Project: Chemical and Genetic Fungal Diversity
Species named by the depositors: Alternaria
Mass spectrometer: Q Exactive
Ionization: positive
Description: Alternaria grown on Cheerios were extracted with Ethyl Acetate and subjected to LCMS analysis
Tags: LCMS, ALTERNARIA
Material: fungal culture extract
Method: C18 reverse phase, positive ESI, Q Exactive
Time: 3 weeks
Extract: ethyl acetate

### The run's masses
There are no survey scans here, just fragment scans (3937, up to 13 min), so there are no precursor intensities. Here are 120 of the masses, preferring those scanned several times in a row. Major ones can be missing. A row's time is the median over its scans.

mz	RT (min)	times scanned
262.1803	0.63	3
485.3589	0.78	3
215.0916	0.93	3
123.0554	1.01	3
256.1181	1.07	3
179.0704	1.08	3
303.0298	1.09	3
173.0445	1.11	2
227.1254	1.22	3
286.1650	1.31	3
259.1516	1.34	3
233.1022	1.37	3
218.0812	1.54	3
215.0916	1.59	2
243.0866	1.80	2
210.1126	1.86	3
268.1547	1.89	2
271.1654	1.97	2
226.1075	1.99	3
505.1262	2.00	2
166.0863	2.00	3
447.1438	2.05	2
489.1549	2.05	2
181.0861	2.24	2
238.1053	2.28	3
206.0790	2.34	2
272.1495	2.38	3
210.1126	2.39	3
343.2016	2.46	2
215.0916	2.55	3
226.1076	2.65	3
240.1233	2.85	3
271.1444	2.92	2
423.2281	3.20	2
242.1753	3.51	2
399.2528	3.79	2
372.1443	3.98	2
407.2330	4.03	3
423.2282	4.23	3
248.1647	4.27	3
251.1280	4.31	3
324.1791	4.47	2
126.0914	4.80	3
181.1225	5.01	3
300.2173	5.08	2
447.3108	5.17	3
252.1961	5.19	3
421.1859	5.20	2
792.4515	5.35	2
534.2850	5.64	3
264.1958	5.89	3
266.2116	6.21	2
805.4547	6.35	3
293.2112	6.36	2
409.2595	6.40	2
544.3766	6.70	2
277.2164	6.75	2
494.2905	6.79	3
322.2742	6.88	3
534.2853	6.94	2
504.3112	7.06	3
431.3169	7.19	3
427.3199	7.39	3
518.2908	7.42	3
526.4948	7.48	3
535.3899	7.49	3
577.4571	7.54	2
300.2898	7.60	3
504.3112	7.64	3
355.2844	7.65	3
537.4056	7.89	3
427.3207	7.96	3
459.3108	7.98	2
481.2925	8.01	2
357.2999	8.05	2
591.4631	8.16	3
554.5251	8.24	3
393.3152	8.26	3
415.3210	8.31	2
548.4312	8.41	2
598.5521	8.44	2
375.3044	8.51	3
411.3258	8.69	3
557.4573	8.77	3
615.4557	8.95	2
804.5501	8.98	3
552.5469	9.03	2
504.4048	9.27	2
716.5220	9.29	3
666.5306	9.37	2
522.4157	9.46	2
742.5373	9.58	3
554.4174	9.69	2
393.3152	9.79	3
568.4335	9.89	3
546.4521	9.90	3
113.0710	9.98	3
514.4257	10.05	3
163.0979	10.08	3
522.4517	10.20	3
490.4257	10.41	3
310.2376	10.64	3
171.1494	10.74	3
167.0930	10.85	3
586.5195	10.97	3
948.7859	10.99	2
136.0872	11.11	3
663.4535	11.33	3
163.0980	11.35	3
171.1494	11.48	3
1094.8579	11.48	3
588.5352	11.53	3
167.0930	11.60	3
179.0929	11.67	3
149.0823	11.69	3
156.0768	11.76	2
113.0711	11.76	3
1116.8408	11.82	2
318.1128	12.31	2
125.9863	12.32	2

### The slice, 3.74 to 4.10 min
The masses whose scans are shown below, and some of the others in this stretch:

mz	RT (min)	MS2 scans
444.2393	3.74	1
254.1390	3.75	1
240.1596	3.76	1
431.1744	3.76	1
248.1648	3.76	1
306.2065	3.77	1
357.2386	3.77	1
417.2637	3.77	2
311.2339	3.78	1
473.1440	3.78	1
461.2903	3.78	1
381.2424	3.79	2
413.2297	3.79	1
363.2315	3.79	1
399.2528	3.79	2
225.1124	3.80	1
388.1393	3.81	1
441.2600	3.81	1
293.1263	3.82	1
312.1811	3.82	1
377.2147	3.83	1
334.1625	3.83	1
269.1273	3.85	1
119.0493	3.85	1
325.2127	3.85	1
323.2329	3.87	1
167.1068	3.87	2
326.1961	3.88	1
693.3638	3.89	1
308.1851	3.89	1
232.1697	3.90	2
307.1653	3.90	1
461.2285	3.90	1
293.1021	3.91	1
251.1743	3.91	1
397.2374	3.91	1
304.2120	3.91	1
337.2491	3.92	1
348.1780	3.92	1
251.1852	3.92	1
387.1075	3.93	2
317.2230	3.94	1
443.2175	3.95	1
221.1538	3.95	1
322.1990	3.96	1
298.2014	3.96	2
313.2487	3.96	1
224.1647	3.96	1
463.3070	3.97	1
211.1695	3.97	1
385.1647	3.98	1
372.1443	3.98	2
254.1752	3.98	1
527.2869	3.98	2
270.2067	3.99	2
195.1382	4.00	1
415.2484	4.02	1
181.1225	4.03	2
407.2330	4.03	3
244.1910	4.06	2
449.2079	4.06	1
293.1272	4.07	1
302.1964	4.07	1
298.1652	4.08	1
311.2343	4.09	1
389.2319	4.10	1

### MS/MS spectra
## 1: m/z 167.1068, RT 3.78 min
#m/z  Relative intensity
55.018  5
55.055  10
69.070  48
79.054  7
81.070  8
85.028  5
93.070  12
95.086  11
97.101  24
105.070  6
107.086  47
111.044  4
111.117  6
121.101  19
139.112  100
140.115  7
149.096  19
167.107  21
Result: Ion formula C10H15O2+; adduct and structure open. Estimated probability 1.00.
Peak assignments: 55.018 = C3H3O+; 55.055 = C4H7+; 69.070 = C5H9+ (C5H6O2 lost); 79.054 = C6H7+ (C4H8O2 lost); 81.070 = C6H9+ (C4H6O2 lost); 85.028 = C4H5O2+ (C6H10 lost); 93.070 = C7H9+ (C3H6O2 lost); 95.086 = C7H11+ (C3H4O2 lost); 97.101 = C7H13+ (C3H2O2 lost); 105.070 = C8H9+ (C2H6O2 lost); 107.086 = C8H11+ (C2H4O2 lost); 111.044 = C6H7O2+ (C4H8 lost); 111.117 = C8H15+ (C2O2 lost); 121.101 = C9H13+ (CH2O2 lost); 139.112 = C9H15O+ (CO lost); 149.096 = C10H13O+ (H2O lost); 167.107 = C10H15O2+ (precursor)

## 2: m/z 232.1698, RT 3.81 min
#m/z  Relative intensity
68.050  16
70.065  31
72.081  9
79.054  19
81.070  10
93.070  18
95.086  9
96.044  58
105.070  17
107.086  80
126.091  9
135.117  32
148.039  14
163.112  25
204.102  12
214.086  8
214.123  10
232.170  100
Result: Ion formula C15H22NO+; adduct and structure open. Estimated probability 0.99.
Peak assignments: 68.050 = C4H6N+; 70.065 = C4H8N+; 72.081 = C4H10N+; 79.054 = C6H7+; 81.070 = C6H9+; 93.070 = C7H9+; 95.086 = C7H11+; 96.044 = C5H6NO+; 105.070 = C8H9+; 107.086 = C8H11+; 126.091 = C7H12NO+; 135.117 = C10H15+ (C5H7NO lost); 163.112 = C11H15O+ (C4H7N lost); 232.170 = C15H22NO+ (precursor)

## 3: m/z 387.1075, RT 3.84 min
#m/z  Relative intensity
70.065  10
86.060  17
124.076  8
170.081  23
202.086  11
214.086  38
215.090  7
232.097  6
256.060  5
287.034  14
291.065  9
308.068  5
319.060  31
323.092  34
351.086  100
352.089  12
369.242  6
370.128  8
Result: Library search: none. Formula: undetermined. Precursor loses 2 H2O to 351.086, CH2O2 + H2O to 323.092. By mass alone: 170.081 C8H12NO3+, 124.076 C7H10NO+, 86.060 C4H8NO+, 70.065 C4H8N+.

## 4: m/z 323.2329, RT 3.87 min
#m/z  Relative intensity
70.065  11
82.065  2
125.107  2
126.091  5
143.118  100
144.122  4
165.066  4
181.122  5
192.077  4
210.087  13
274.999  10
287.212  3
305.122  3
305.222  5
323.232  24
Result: Ion formula probably C18H31N2O3+. Another ion of the same compound would help confirm this. Estimated probability 0.76.
Peak assignments: 70.065 = C4H8N+; 126.091 = C7H12NO+; 143.118 = C7H15N2O+; 165.066 = C8H9N2O2+; 181.122 = C11H17O2+; 305.222 = C18H29N2O2+ (H2O lost); 323.232 = C18H31N2O3+ (precursor)

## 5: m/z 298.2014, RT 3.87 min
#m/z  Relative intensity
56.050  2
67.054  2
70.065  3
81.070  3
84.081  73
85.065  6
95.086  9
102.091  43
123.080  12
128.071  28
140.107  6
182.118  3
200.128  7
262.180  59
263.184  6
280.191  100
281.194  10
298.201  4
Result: C16H28NO4+; most likely C16H27NO4 as [M+H]+. No structure assigned. Estimated probability 0.97. Class: Pyrrolidines.
Peak assignments: 84.081 = C5H10N+; 85.065 = C5H9O+; 95.086 = C7H11+; 102.091 = C5H12NO+; 123.080 = C8H11O+; 128.071 = C6H10NO2+; 140.107 = C8H14NO+; 200.128 = C10H18NO3+ (C6H10O lost); 262.180 = C16H24NO2+ (2 H2O lost); 280.191 = C16H26NO3+ (H2O lost); 298.201 = C16H28NO4+ (precursor)

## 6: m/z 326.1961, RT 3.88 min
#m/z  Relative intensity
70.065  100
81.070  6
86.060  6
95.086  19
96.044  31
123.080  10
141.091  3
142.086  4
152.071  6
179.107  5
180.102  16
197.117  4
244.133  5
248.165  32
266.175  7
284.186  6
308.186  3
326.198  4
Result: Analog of *N1C=CCC1 with * = one 11:1;O3 acyl chain; mass difference +42.0106, +C2H2O. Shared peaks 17, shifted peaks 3. That gives C17H27NO5 ([M+H]+). The formula is firmer than the structure.
Peak assignments: 70.065 = C4H8N+; 81.070 = C6H9+; 95.086 = C7H11+; 96.044 = C5H6NO+; 123.080 = C8H11O+; 141.091 = C8H13O2+; 152.071 = C8H10NO2+; 179.107 = C11H15O2+; 180.102 = C10H14NO2+; 197.117 = C11H17O3+; 248.165 = C15H22NO2+ (C2H6O3 lost); 266.175 = C15H24NO3+ (C2H4O2 lost); 284.186 = C15H26NO4+ (C2H2O lost); 308.186 = C17H26NO4+ (H2O lost); 326.198 = C17H28NO5+ (precursor)

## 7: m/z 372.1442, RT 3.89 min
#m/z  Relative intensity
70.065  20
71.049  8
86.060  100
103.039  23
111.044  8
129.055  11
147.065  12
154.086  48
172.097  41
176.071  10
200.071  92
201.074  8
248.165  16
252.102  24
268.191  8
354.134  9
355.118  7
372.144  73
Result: Ion formula C20H22NO6+; adduct and structure open. A better scan would help confirm this. Estimated probability 0.92.
Peak assignments: 70.065 = C4H8N+; 71.049 = C4H7O+; 86.060 = C4H8NO+; 103.039 = C4H7O3+; 111.044 = C6H7O2+; 129.055 = C6H9O3+; 147.065 = C6H11O4+; 154.086 = C8H12NO2+; 172.097 = C8H14NO3+; 176.071 = C10H10NO2+; 200.071 = C12H10NO2+; 252.102 = C16H14NO2+; 354.134 = C20H20NO5+ (H2O lost); 355.118 = C20H19O6+ (NH3 lost); 372.144 = C20H22NO6+ (precursor)

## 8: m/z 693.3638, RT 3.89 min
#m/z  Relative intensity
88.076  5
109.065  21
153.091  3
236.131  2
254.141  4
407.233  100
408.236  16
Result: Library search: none. Formula: undetermined. By mass alone: 109.065 C7H9O+, 88.076 C4H10NO+.

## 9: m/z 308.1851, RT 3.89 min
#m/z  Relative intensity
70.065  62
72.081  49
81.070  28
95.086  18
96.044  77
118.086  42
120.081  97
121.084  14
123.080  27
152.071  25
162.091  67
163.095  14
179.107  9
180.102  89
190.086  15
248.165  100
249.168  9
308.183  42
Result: Appears at about the same time as scan 6, and the two masses fit one molecule, C17H27NO5, as [M+H]+ there and [M+H-H2O]+ here. So this ion is probably C17H26NO4+.
Peak assignments: 70.065 = C4H8N+; 72.081 = C4H10N+; 81.070 = C6H9+; 95.086 = C7H11+; 96.044 = C5H6NO+; 118.086 = C5H12NO2+; 120.081 = C8H10N+; 123.080 = C8H11O+; 152.071 = C8H10NO2+; 162.091 = C10H12NO+; 179.107 = C11H15O2+; 180.102 = C10H14NO2+; 190.086 = C11H12NO2+; 248.165 = C15H22NO2+ (C2H4O2 lost); 308.183 = C17H26NO4+ (precursor)

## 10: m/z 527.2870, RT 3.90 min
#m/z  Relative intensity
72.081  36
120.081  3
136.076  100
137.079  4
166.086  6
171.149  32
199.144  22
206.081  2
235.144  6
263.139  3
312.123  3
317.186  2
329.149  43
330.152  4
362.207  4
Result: C28H39N4O6+; most likely C28H38N4O6 as [M+H]+. No structure assigned. Estimated probability 0.99. Class: Polypeptides.
Chance of each structure for C28H38N4O6 [M+H]+: CC(C)C(N)C(=O)NC(C(=O)NC(Cc1ccc(O)cc1)C(=O)NC(Cc1ccccc1)C(=O)O)C(C)C (in silico): 0.20; not listed: 0.80
Peak assignments: 72.081 = C4H10N+; 136.076 = C8H10NO+; 166.086 = C9H12NO2+; 171.149 = C9H19N2O+; 199.144 = C10H19N2O2+; 235.144 = C13H19N2O2+; 329.149 = C18H21N2O4+; 362.207 = C19H28N3O4+

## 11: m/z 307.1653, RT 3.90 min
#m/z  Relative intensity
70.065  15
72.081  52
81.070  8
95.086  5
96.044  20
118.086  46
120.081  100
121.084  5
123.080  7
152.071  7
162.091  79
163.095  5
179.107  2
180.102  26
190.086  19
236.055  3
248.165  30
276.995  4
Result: C16H23N2O4+; most likely C16H22N2O4 as [M+H]+. No structure assigned. Estimated probability 0.95. Class: Carboxylic acids and derivatives.
Peak assignments: 70.065 = C4H8N+; 72.081 = C4H10N+; 81.070 = C6H9+; 95.086 = C7H11+; 96.044 = C5H6NO+; 118.086 = C5H12NO2+; 120.081 = C8H10N+; 123.080 = C8H11O+; 152.071 = C8H10NO2+; 162.091 = C10H12NO+; 180.102 = C10H14NO2+; 190.086 = C11H12NO2+; 248.165 = C15H22NO2+ (CHNO2 lost)

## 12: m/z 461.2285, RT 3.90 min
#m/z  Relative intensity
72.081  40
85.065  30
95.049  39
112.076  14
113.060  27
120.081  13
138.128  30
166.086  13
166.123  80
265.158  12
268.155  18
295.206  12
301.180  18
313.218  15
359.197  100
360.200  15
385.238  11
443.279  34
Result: Ion formula probably C24H33N2O7+. Another ion of the same compound would help confirm this. Estimated probability 0.72.
Peak assignments: 72.081 = C4H10N+; 85.065 = C5H9O+; 95.049 = C6H7O+; 112.076 = C6H10NO+; 113.060 = C6H9O2+; 120.081 = C8H10N+; 138.128 = C9H16N+; 166.086 = C9H12NO2+; 166.123 = C10H16NO+; 268.155 = C14H22NO4+; 295.206 = C21H27O+; 301.180 = C19H25O3+; 359.197 = C20H27N2O4+

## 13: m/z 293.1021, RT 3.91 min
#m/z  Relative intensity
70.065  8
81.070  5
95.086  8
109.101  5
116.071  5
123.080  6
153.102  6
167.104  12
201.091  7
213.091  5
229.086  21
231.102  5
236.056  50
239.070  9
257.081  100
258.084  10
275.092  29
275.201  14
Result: [M+H]+ of C15H16O6; a weak lead is Altenuene, COc1cc(O)c2c(c1)C1=CC(O)C(O)CC1(C)OC2=O or something close to it. Estimated probability 0.68.
Chance of each structure for C15H16O6 [M+H]+: Altenuene, COc1cc(O)c2c(c1)C1=CC(O)C(O)CC1(C)OC2=O: 0.47; not listed: 0.53
Peak assignments: 81.070 = C6H9+; 95.086 = C7H11+; 109.101 = C8H13+; 123.080 = C8H11O+; 201.091 = C13H13O2+ (C2H4O4 lost); 213.091 = C14H13O2+ (CH4O4 lost); 229.086 = C14H13O3+ (CH2O2 + H2O lost); 231.102 = C14H15O3+ (CH2O3 lost); 239.070 = C15H11O3+ (3 H2O lost); 257.081 = C15H13O4+ (2 H2O lost); 275.092 = C15H15O5+ (H2O lost)

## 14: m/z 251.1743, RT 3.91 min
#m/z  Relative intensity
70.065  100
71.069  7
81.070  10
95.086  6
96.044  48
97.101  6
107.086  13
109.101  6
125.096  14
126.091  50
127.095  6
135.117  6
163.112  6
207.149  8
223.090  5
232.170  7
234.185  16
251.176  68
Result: Possibly a dimer of the ion at 126.091. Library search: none. Formula: undetermined. By mass alone: 163.112 C11H15O+, 135.117 C10H15+, 126.091 C7H12NO+, 125.096 C8H13O+, 109.101 C8H13+, 107.086 C8H11+, 97.101 C7H13+, 96.044 C5H6NO+, 95.086 C7H11+, 81.070 C6H9+, 70.065 C4H8N+.

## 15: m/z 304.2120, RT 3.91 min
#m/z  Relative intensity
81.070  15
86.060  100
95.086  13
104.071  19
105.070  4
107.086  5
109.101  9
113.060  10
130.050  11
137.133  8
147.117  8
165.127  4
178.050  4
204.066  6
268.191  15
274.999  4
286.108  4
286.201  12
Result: Level 3: related to the [M+H]+ ion of 3-hydroxynonanoyl GABA, CCCCCCC(O)CC(=O)NCCCC(=O)O, with +C2H4O (+44.0262 Da). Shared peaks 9, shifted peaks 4. Likely C15H29NO5, observed as [M+H]+. The link is tentative.
Peak assignments: 81.070 = C6H9+; 86.060 = C4H8NO+; 95.086 = C7H11+; 104.071 = C4H10NO2+; 113.060 = C6H9O2+; 130.050 = C5H8NO3+; 165.127 = C11H17O+; 268.191 = C15H26NO3+ (2 H2O lost); 286.201 = C15H28NO4+ (H2O lost)

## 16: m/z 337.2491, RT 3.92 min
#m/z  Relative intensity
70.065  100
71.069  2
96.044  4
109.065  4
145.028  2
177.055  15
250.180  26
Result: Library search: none. Formula candidates: C19H33N2O3+, score 0.75. The first would be C19H32N2O3 as [M+H]+. Assuming C19H33N2O3+: peaks explained: 250.180 C15H24NO2+, 177.055 C10H9O3+, 109.065 C7H9O+, 96.044 C5H6NO+, 70.065 C4H8N+.

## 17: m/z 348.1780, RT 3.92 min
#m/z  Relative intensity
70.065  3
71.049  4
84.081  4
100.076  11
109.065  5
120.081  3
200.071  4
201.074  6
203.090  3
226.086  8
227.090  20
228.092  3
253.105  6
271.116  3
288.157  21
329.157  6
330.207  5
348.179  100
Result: Elutes with scan 6, and the two masses fit one molecule, C17H27NO5, as [M+H]+ there and [M+Na]+ here. So this ion is probably C17H27NNaO5+.
Peak assignments: 70.065 = C4H8N+; 71.049 = C4H7O+; 84.081 = C5H10N+; 100.076 = C5H10NO+; 109.065 = C7H9O+; 120.081 = C8H10N+; 201.074 = C7H14NaO5+; 203.090 = C7H16NaO5+; 227.090 = C9H16NaO5+; 253.105 = C11H18NaO5+ (C6H9N lost); 288.157 = C15H23NNaO3+ (C2H4O2 lost); 348.179 = C17H27NNaO5+ (precursor)

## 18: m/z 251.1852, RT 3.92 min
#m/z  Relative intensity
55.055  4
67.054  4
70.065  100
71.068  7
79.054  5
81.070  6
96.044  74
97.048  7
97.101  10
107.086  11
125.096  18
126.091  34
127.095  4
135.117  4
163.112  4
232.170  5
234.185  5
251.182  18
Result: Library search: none. Formula: undetermined. By mass alone: 126.091 C7H12NO+, 96.044 C5H6NO+, 70.065 C4H8N+.

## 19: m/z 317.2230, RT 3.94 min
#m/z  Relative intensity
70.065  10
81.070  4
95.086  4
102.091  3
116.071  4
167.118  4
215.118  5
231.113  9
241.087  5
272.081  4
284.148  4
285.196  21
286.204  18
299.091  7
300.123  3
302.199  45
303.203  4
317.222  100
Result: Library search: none. Formula candidates: C19H29N2O2+, score 0.82. The first would be C19H28N2O2 as [M+H]+. Assuming C19H29N2O2+: fragment formulas: 285.196 C18H25N2O+, 231.113 C13H15N2O2+, 215.118 C13H15N2O+, 167.118 C9H15N2O+, 116.071 C5H10NO2+, 102.091 C5H12NO+, 95.086 C7H11+, 81.070 C6H9+, 70.065 C4H8N+. Precursor loses CH4O to 285.196.

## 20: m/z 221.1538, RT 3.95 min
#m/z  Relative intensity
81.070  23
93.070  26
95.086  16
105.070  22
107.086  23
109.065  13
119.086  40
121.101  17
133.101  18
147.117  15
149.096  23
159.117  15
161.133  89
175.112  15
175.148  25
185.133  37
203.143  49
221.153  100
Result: C14H21O2+; most likely C14H20O2 as [M+H]+. No structure assigned. Estimated probability 0.83.
Peak assignments: 81.070 = C6H9+; 93.070 = C7H9+; 95.086 = C7H11+; 105.070 = C8H9+; 107.086 = C8H11+; 109.065 = C7H9O+; 119.086 = C9H11+; 121.101 = C9H13+; 133.101 = C10H13+ (C4H8O2 lost); 147.117 = C11H15+ (C3H6O2 lost); 149.096 = C10H13O+ (C4H8O lost); 159.117 = C12H15+ (C2H6O2 lost); 161.133 = C12H17+ (C2H4O2 lost); 175.112 = C12H15O+ (C2H6O lost); 175.148 = C13H19+ (CH2O2 lost); 185.133 = C14H17+ (2 H2O lost); 203.143 = C14H19O+ (H2O lost); 221.153 = C14H21O2+ (precursor)

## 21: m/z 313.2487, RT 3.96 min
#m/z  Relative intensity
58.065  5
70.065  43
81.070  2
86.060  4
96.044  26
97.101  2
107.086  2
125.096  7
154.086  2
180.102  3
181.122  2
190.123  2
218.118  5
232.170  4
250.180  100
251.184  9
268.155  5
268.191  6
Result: C17H33N2O3+; most likely C17H29NO3 as [M+NH4]+. No structure assigned. Estimated probability 0.76.
Peak assignments: 58.065 = C3H8N+; 70.065 = C4H8N+; 86.060 = C4H8NO+; 96.044 = C5H6NO+; 125.096 = C8H13O+; 250.180 = C15H24NO2+; 268.191 = C15H26NO3+ (C2H7N lost)

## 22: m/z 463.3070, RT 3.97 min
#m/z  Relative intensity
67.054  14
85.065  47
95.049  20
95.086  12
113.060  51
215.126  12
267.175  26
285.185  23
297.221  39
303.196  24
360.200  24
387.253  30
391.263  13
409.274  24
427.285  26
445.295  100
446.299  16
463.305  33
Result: C27H43O6+; most likely C27H42O6 as [M+H]+. No structure assigned. Estimated probability 0.76.
Peak assignments: 67.054 = C5H7+; 85.065 = C5H9O+; 95.049 = C6H7O+; 95.086 = C7H11+; 113.060 = C6H9O2+; 285.185 = C19H25O2+; 297.221 = C21H29O+; 303.196 = C19H27O3+; 387.253 = C24H35O4+ (C3H8O2 lost); 391.263 = C27H35O2+; 409.274 = C27H37O3+ (3 H2O lost); 427.285 = C27H39O4+ (2 H2O lost); 445.295 = C27H41O5+ (H2O lost); 463.305 = C27H43O6+ (precursor)

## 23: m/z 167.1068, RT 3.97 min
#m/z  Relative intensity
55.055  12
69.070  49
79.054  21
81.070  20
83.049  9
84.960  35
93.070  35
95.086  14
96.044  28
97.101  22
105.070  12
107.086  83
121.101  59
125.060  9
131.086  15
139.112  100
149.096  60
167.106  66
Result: C10H15O2+; most likely C10H14O2 as [M+H]+. No structure assigned. Estimated probability 0.75.
Peak assignments: 55.055 = C4H7+; 69.070 = C5H9+ (C5H6O2 lost); 79.054 = C6H7+ (C4H8O2 lost); 81.070 = C6H9+ (C4H6O2 lost); 83.049 = C5H7O+ (C5H8O lost); 93.070 = C7H9+ (C3H6O2 lost); 95.086 = C7H11+ (C3H4O2 lost); 97.101 = C7H13+ (C3H2O2 lost); 105.070 = C8H9+ (C2H6O2 lost); 107.086 = C8H11+ (C2H4O2 lost); 121.101 = C9H13+ (CH2O2 lost); 125.060 = C7H9O2+ (C3H6 lost); 131.086 = C10H11+ (2 H2O lost); 139.112 = C9H15O+ (CO lost); 149.096 = C10H13O+ (H2O lost); 167.106 = C10H15O2+ (precursor)

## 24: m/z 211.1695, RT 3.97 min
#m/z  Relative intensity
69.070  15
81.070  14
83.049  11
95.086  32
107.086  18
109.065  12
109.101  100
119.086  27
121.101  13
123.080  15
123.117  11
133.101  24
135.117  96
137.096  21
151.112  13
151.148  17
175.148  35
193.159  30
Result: Ion formula C13H23O2+; adduct and structure open. Estimated probability 1.00.
Peak assignments: 69.070 = C5H9+; 81.070 = C6H9+; 83.049 = C5H7O+; 95.086 = C7H11+; 107.086 = C8H11+; 109.065 = C7H9O+; 109.101 = C8H13+; 121.101 = C9H13+ (C4H10O2 lost); 123.080 = C8H11O+ (C5H12O lost); 123.117 = C9H15+ (C4H8O2 lost); 133.101 = C10H13+; 135.117 = C10H15+ (C3H8O2 lost); 137.096 = C9H13O+ (C4H10O lost); 151.112 = C10H15O+ (C3H8O lost); 151.148 = C11H19+ (C2H4O2 lost); 175.148 = C13H19+ (2 H2O lost); 193.159 = C13H21O+ (H2O lost)

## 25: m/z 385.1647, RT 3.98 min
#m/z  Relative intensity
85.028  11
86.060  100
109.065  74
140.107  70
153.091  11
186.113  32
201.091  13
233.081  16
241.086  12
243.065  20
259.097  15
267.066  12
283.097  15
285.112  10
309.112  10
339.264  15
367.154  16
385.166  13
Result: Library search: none. Formula: undetermined. Precursor loses H2O to 367.154. By mass alone: 153.091 C9H13O2+, 140.107 C8H14NO+, 109.065 C7H9O+, 86.060 C4H8NO+, 85.028 C4H5O2+.

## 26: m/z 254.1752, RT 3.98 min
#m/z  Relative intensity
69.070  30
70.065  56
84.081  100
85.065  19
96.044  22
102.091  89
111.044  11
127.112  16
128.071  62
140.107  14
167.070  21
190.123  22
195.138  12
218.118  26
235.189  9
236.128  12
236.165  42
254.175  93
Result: Ion formula C14H24NO3+; adduct and structure open. Estimated probability 1.00. Class: Pyrrolidines.
Peak assignments: 69.070 = C5H9+; 70.065 = C4H8N+; 84.081 = C5H10N+; 85.065 = C5H9O+; 96.044 = C5H6NO+; 102.091 = C5H12NO+; 111.044 = C6H7O2+; 127.112 = C8H15O+; 128.071 = C6H10NO2+; 140.107 = C8H14NO+; 167.070 = C9H11O3+ (C5H13N lost); 190.123 = C12H16NO+; 195.138 = C12H19O2+ (C2H5NO lost); 236.165 = C14H22NO2+ (H2O lost); 254.175 = C14H24NO3+ (precursor)

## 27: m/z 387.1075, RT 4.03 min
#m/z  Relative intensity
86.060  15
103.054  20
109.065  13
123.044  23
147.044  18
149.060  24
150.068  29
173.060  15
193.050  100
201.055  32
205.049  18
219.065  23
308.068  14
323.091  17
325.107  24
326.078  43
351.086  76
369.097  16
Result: C20H19O8+; most likely C20H18O8 as [M+H]+. No structure assigned. Estimated probability 0.96.
Chance of each structure for C20H18O8 [M+H]+: DCA-CC, COc1cc(C2Oc3c(OC)cc(C=CC(=O)O)cc3C2C(=O)O)ccc1O: 0.09; COc1cc(C=CC(=O)O)ccc1Oc1cc(C=CC(=O)O)cc(OC)c1O: 0.04; not listed: 0.87
Peak assignments: 103.054 = C8H7+; 109.065 = C7H9O+; 123.044 = C7H7O2+; 147.044 = C9H7O2+; 149.060 = C9H9O2+; 150.068 = C9H10O2+•; 173.060 = C11H9O2+; 193.050 = C10H9O4+; 201.055 = C12H9O3+; 205.049 = C11H9O4+; 219.065 = C12H11O4+; 308.068 = C18H12O5+•; 323.091 = C19H15O5+ (CH2O2 + H2O lost); 325.107 = C19H17O5+ (CH2O3 lost); 326.078 = C18H14O6+•; 351.086 = C20H15O6+ (2 H2O lost); 369.097 = C20H17O7+ (H2O lost)

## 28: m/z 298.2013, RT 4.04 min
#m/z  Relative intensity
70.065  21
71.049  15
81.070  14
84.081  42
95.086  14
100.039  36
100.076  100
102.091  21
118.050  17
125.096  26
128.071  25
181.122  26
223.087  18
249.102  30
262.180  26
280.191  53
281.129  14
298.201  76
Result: Ion formula C16H28NO4+; adduct and structure open. Estimated probability 0.99.
Chance of each structure for C16H27NO4 [M+H]+: CC=CCCCCC(=O)C(C)C(=O)N1CCCC1C(O)O (in silico): 0.09; CC(C(=O)CCCCC=CCO)C(=O)N1CCCC1CO (in silico): 0.03; not listed: 0.88
Peak assignments: 70.065 = C4H8N+; 71.049 = C4H7O+; 81.070 = C6H9+; 84.081 = C5H10N+; 95.086 = C7H11+; 100.039 = C4H6NO2+; 100.076 = C5H10NO+; 102.091 = C5H12NO+; 118.050 = C4H8NO3+; 125.096 = C8H13O+; 128.071 = C6H10NO2+; 181.122 = C11H17O2+; 262.180 = C16H24NO2+ (2 H2O lost); 280.191 = C16H26NO3+ (H2O lost); 298.201 = C16H28NO4+ (precursor)

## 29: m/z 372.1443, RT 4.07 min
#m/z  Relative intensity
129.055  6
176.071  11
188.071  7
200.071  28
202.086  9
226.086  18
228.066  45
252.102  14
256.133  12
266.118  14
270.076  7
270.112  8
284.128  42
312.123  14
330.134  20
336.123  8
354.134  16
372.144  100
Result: C20H22NO6+; most likely C20H21NO6 as [M+H]+. No structure assigned. Estimated probability 0.99.
Peak assignments: 129.055 = C6H9O3+; 176.071 = C10H10NO2+; 188.071 = C11H10NO2+; 200.071 = C12H10NO2+; 202.086 = C12H12NO2+; 226.086 = C14H12NO2+; 228.066 = C13H10NO3+; 252.102 = C16H14NO2+; 256.133 = C16H18NO2+; 266.118 = C17H16NO2+; 270.076 = C15H12NO4+; 270.112 = C16H16NO3+; 284.128 = C17H18NO3+ (C3H4O3 lost); 312.123 = C18H18NO4+ (C2H4O2 lost); 330.134 = C18H20NO5+ (C2H2O lost); 336.123 = C20H18NO4+ (2 H2O lost); 354.134 = C20H20NO5+ (H2O lost); 372.144 = C20H22NO6+ (precursor)

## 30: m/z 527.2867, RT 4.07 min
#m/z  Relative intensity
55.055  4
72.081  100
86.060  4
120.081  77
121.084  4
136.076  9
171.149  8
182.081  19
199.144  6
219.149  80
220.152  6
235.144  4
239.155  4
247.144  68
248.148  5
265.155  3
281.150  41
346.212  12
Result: [M+H]+ of C28H38N4O6; a weak lead is Bilaid B, CC(C)C(NC(=O)C(N)Cc1ccccc1)C(=O)NC(C(=O)NC(Cc1ccc(O)cc1)C(=O)O)C(C)C or something close to it. Estimated probability 0.64. Class: Carboxylic acids and derivatives.
Peak assignments: 55.055 = C4H7+; 72.081 = C4H10N+; 86.060 = C4H8NO+; 120.081 = C8H10N+; 136.076 = C8H10NO+; 171.149 = C9H19N2O+; 182.081 = C9H12NO3+; 199.144 = C10H19N2O2+; 219.149 = C13H19N2O+; 239.155 = C16H19N2+; 247.144 = C14H19N2O2+; 281.150 = C14H21N2O4+; 346.212 = C19H28N3O3+

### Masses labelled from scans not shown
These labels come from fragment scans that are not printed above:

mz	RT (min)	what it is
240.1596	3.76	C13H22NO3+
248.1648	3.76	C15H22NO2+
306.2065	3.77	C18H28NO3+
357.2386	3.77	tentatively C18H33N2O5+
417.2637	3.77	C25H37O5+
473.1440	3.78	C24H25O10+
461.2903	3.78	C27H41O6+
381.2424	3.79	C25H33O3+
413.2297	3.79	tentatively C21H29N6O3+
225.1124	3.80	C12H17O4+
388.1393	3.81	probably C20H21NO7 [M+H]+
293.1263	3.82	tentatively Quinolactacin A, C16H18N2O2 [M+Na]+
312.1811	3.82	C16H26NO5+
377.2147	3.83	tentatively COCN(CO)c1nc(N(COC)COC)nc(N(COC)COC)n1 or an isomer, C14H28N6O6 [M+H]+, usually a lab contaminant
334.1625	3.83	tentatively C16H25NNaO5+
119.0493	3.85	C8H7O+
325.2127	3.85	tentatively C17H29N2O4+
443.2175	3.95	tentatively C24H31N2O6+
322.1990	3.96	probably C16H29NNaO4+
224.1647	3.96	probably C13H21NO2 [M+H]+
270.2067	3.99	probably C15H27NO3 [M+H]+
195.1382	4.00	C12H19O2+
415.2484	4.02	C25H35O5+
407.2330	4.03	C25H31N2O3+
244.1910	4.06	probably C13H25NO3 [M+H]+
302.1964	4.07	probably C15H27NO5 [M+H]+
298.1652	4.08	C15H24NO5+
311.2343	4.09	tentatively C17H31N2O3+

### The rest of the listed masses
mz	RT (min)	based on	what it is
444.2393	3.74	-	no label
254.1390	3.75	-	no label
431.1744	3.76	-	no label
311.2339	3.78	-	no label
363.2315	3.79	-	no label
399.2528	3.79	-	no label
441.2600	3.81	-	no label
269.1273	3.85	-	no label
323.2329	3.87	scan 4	tentatively C18H31N2O3+
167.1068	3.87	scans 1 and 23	probably C10H14O2 [M+H]+
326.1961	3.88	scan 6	probably C17H27NO5 [M+H]+
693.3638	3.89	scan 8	no label
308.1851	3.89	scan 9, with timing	probably [M+H-H2O]+ of the molecule that gives 326.1961 (C17H27NO5)
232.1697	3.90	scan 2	C15H22NO+
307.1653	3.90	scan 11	probably C16H22N2O4 [M+H]+
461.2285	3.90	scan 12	tentatively C24H33N2O7+
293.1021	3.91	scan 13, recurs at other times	tentatively Altenuene or an isomer, C15H16O6 [M+H]+ (perhaps background, or a peak's tail)
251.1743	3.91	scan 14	no label
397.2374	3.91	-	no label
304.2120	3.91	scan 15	probably C15H29NO5 [M+H]+
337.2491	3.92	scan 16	no label
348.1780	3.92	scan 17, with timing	probably [M+Na]+ of the molecule that gives 326.1961 (C17H27NO5)
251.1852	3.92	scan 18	no label
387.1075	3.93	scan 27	probably C20H18O8 [M+H]+
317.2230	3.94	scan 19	no label
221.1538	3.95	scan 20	probably C14H20O2 [M+H]+
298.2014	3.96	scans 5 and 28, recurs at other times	probably C16H27NO4 [M+H]+ (perhaps background, or a peak's tail)
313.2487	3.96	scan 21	probably C17H29NO3 [M+NH4]+
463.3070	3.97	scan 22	probably C27H42O6 [M+H]+
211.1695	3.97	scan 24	C13H23O2+
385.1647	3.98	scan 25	no label
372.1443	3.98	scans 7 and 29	probably C20H21NO6 [M+H]+
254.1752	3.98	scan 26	C14H24NO3+
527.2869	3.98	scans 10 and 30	tentatively Bilaid B or an isomer, C28H38N4O6 [M+H]+
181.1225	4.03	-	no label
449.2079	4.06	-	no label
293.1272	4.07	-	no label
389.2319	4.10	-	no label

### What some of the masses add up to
- At 3.88 min, 3 masses probably come from one molecule, C17H27NO5: 326.1961 [M+H]+, 348.1780 [M+Na]+ and 308.1851 [M+H-H2O]+.